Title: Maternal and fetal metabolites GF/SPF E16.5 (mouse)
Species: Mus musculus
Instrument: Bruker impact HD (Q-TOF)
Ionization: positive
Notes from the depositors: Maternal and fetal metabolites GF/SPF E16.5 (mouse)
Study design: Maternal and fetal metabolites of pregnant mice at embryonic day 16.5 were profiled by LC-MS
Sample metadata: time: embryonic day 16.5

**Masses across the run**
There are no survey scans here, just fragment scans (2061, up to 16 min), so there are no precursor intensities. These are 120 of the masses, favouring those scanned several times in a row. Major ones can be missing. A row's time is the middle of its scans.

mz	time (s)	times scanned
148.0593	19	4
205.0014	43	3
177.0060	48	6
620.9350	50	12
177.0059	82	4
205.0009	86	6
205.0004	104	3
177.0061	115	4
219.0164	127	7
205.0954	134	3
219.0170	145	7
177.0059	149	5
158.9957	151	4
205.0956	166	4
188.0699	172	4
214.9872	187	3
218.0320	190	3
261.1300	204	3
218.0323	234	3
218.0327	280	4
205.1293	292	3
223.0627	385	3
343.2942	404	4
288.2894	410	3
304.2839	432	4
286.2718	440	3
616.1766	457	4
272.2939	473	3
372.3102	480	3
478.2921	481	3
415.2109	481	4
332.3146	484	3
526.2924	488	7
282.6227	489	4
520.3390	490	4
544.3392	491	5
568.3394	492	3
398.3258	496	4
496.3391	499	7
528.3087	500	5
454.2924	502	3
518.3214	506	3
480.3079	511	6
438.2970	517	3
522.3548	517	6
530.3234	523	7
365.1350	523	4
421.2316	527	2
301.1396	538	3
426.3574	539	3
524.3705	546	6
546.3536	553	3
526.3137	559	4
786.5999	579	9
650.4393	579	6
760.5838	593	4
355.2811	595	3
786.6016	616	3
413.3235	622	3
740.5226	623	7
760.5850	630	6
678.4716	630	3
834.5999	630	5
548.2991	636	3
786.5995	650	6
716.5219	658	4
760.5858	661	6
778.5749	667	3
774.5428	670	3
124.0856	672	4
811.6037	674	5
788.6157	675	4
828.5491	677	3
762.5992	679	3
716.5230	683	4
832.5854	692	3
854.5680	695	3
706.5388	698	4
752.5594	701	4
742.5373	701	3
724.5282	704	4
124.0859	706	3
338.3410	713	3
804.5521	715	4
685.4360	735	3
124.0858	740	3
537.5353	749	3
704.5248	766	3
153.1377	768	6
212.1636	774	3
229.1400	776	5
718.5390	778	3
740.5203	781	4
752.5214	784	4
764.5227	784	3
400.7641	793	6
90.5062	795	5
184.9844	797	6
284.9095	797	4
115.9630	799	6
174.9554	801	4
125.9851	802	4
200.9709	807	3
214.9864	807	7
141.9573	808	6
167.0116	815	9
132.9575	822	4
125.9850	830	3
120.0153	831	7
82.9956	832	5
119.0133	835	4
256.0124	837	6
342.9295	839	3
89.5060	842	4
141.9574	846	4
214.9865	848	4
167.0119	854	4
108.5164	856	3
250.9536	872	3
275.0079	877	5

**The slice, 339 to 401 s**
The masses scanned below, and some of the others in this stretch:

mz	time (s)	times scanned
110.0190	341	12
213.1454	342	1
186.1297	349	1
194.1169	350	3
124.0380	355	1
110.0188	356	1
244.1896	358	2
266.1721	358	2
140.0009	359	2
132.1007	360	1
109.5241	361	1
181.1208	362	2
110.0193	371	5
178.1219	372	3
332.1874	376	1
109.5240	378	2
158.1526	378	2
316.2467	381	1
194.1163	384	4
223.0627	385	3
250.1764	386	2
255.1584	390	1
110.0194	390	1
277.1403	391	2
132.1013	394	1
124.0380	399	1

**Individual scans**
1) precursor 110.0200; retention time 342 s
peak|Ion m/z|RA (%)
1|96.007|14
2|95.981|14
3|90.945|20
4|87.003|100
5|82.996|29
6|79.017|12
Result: Likely inorganic or metal-containing ion. A better scan would help confirm this.

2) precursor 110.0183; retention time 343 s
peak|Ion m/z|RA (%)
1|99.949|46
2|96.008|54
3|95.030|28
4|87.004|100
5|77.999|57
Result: Likely inorganic or metal-containing ion. A better scan would help confirm this.

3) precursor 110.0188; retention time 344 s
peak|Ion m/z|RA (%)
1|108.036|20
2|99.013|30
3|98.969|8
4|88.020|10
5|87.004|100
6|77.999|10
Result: Likely inorganic or metal-containing ion. A better scan would help confirm this.

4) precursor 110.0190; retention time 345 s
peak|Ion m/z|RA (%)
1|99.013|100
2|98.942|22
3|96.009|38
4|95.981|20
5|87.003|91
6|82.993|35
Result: Likely inorganic or metal-containing ion.

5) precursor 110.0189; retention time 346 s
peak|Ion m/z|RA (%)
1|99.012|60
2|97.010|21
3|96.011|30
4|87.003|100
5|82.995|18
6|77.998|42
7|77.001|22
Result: Likely inorganic or metal-containing ion.

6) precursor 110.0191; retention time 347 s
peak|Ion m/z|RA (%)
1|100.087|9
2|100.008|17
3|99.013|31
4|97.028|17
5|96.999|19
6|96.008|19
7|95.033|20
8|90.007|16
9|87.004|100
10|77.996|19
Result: Likely inorganic or metal-containing ion. A better scan would help confirm this.

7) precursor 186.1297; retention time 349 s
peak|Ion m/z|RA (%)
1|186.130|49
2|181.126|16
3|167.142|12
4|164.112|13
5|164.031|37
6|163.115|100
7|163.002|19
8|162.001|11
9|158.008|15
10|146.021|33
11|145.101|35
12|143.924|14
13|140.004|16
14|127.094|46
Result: Unassigned.

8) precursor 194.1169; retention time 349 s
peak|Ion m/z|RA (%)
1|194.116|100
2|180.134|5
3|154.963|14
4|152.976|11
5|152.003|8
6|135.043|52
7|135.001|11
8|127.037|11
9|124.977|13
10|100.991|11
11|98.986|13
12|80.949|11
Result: Tentative composition C11H16NO2+.

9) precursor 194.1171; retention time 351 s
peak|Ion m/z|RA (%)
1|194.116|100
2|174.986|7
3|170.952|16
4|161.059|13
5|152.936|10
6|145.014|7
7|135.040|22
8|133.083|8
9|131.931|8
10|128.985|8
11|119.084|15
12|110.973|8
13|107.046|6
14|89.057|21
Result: Tentative composition C11H16NO2+.

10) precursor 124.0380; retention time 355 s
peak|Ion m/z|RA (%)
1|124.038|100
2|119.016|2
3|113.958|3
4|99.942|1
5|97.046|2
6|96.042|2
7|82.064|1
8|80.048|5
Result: Mass differences fit CO to 96.042, CO2 to 80.048.

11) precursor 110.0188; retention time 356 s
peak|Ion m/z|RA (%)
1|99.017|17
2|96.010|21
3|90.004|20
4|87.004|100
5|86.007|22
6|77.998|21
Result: Likely inorganic or metal-containing ion. A better scan would help confirm this.

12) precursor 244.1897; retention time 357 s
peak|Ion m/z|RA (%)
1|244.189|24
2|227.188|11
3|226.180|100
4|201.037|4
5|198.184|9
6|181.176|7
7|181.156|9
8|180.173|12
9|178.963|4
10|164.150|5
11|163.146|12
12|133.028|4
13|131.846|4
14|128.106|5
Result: Ion C13H26NO3+, likely [M+H]+ of C13H25NO3; structure open.
Annotated peaks: 244.189 = precursor | 226.180 = C13H24NO2+ | 198.184 = C12H24NO+ | 180.173 = C12H22N+ | 163.146 = C12H19+ | 128.106 = C7H14NO+

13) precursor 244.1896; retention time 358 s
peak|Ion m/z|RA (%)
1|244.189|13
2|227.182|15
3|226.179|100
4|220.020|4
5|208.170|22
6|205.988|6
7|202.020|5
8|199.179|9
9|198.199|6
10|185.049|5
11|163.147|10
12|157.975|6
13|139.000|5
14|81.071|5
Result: Ion C13H26NO3+, likely [M+H]+ of C13H25NO3; structure open. A better scan would help confirm this.
Possible structures for C13H25NO3 [M+H]+ (probability): N-Undecanoylglycine, CCCCCCCCCCC(=O)NCC(=O)O 0.28 | other 0.72
Annotated peaks: 244.189 = precursor | 226.179 = C13H24NO2+ | 208.170 = C13H22NO+ | 163.147 = C12H19+ | 81.071 = C6H9+

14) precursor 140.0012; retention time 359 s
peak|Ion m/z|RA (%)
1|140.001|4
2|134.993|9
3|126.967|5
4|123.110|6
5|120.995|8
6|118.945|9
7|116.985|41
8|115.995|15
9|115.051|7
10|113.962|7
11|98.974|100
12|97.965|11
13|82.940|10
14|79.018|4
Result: Likely inorganic or metal-containing ion.

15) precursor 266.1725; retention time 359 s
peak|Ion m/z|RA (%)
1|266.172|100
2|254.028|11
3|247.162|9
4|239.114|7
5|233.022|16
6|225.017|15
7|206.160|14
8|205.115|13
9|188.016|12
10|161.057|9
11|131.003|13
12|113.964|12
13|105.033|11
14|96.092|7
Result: Comes out with scan 12, and the two masses fit one molecule, C13H25NO3, as [M+H]+ there and [M+Na]+ here. That would make the ion C13H25NNaO3+.

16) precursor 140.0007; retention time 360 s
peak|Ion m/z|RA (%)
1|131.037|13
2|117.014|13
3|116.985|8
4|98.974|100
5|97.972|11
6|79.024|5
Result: Tentative composition C2H6NO4S+.
Annotated peaks: 98.974 = H3O4S+

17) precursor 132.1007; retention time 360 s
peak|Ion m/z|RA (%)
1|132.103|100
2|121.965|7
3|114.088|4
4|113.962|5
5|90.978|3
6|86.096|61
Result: Tentatively Leucine, CC(C)CC(N)C(=O)O or a related isomer (C6H13NO2, [M+H]+).
Annotated peaks: 132.103 = precursor | 86.096 = C5H12N+

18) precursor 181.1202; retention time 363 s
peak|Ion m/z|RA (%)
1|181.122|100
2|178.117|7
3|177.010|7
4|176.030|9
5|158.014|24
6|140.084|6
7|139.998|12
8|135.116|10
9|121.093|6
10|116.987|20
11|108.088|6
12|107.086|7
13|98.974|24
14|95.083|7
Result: Unassigned.

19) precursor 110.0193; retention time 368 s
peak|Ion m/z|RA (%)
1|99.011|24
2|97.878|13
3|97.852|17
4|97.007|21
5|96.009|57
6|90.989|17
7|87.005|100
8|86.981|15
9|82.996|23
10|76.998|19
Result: Likely inorganic or metal-containing ion. A better scan would help confirm this.

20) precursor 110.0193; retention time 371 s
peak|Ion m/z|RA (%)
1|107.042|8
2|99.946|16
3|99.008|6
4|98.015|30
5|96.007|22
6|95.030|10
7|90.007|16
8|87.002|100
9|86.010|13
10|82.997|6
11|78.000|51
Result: Likely inorganic or metal-containing ion. A better scan would help confirm this.

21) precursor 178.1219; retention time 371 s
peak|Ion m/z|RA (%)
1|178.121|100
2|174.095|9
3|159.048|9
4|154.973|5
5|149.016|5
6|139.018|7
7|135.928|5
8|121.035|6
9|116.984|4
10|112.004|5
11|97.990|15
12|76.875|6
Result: Tentative composition C11H16NO+. A better scan would help confirm this.

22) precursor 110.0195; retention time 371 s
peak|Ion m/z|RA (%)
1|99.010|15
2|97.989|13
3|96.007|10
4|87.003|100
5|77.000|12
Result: Likely inorganic or metal-containing ion. A better scan would help confirm this.

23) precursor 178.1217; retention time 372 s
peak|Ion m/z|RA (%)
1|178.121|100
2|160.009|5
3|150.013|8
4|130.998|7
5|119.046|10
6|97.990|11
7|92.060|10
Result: Tentative composition C11H16NO+. A better scan would help confirm this.

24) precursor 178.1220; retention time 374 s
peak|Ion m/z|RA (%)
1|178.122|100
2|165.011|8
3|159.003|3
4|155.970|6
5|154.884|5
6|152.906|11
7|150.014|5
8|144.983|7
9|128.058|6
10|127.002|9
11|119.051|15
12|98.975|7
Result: Tentative composition C11H16NO+. A better scan would help confirm this.

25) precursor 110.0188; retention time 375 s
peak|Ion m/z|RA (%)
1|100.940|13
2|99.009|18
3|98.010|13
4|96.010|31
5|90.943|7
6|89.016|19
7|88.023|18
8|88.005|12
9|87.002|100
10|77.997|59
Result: Likely inorganic or metal-containing ion.

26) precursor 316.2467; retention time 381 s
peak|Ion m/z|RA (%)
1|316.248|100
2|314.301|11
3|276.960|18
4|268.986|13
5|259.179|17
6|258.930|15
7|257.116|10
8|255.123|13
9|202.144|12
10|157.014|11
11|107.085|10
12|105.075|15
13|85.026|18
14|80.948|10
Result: Tentative composition C17H34NO4+. A better scan would help confirm this.

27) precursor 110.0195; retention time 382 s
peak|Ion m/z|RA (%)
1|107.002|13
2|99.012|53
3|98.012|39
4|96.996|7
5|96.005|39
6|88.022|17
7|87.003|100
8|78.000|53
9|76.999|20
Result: Likely inorganic or metal-containing ion. A better scan would help confirm this.

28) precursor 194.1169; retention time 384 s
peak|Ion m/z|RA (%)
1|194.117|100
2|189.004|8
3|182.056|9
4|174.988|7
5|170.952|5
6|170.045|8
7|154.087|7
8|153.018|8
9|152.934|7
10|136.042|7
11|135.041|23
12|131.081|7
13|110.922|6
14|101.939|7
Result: Tentative composition C11H16NO2+.

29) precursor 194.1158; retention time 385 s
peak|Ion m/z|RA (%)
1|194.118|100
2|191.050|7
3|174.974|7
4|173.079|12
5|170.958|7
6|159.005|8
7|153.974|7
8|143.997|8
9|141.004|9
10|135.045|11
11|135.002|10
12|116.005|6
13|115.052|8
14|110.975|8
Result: Tentative composition C11H16NO2+. A better scan would help confirm this.

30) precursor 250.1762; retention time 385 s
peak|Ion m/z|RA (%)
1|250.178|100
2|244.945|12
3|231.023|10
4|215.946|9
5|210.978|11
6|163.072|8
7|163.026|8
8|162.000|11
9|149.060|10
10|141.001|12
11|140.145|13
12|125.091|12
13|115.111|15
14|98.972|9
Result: Tentative composition C13H25NNaO2+. Another ion of the same compound would help confirm this.

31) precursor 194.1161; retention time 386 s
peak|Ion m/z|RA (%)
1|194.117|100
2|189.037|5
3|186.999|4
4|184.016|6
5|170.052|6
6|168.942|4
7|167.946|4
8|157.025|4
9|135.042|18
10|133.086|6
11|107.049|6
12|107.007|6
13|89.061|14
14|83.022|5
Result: Tentative composition C11H16NO2+. A better scan would help confirm this.

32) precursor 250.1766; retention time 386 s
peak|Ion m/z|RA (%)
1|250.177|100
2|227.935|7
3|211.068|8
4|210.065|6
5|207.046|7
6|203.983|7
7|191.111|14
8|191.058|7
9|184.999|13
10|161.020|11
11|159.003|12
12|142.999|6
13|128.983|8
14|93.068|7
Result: Tentative composition C13H25NNaO2+. Another ion of the same compound would help confirm this.

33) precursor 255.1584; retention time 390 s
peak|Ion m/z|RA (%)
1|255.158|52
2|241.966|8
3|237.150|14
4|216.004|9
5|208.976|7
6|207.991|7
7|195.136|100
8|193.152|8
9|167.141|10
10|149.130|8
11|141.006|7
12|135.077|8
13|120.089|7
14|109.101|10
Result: Ion formula C12H24NaO4+; adduct and structure open. A better scan would help confirm this.
Annotated peaks: 255.158 = precursor | 195.136 = C10H20NaO2+ | 167.141 = C9H20NaO+ | 135.077 = C7H12NaO+ | 109.101 = C8H13+

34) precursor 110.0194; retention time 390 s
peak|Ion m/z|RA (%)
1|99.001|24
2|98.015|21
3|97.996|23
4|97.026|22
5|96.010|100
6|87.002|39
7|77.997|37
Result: Likely inorganic or metal-containing ion. A better scan would help confirm this.

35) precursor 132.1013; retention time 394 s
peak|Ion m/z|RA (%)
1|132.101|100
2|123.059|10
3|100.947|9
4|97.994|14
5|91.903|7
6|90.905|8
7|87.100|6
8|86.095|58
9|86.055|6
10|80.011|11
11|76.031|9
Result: Ion C6H14NO2+, likely [M+H]+ of C6H13NO2; structure open.

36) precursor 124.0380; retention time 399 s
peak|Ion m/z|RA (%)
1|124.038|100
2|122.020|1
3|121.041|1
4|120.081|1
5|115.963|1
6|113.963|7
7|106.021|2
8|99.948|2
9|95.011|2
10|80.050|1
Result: Unknown.

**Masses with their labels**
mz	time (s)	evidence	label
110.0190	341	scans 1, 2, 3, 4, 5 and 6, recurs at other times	probably an inorganic or metal-containing ion (perhaps background, or a peak's tail)
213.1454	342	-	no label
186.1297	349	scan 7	no label
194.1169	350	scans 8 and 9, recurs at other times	tentatively C11H16NO2+ (perhaps background, or a peak's tail)
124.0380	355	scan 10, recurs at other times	no label (perhaps background, or a peak's tail)
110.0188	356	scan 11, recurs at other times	probably an inorganic or metal-containing ion (perhaps background, or a peak's tail)
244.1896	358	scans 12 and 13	probably C13H25NO3 [M+H]+
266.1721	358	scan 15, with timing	probably [M+Na]+ of the molecule that gives 244.1896 (C13H25NO3)
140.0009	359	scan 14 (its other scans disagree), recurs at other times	probably an inorganic or metal-containing ion (perhaps background, or a peak's tail)
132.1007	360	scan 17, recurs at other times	tentatively Leucine or an isomer, C6H13NO2 [M+H]+ (perhaps background, or a peak's tail)
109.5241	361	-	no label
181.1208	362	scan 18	no label
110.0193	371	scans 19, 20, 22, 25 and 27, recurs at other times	probably an inorganic or metal-containing ion (perhaps background, or a peak's tail)
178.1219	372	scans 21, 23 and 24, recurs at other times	tentatively C11H16NO+ (perhaps background, or a peak's tail)
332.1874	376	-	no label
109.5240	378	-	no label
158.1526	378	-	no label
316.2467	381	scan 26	tentatively C17H34NO4+
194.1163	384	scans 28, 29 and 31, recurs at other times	tentatively C11H16NO2+ (perhaps background, or a peak's tail)
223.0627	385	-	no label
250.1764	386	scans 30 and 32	tentatively C13H25NNaO2+
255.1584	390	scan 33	probably C12H24NaO4+
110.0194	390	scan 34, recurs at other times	probably an inorganic or metal-containing ion (perhaps background, or a peak's tail)
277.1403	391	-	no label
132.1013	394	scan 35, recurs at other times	probably C6H13NO2 [M+H]+ (perhaps background, or a peak's tail)
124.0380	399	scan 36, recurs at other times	no label (perhaps background, or a peak's tail)

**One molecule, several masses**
- At 358 s, 2 masses probably come from one molecule, C13H25NO3: 244.1896 [M+H]+ and 266.1721 [M+Na]+.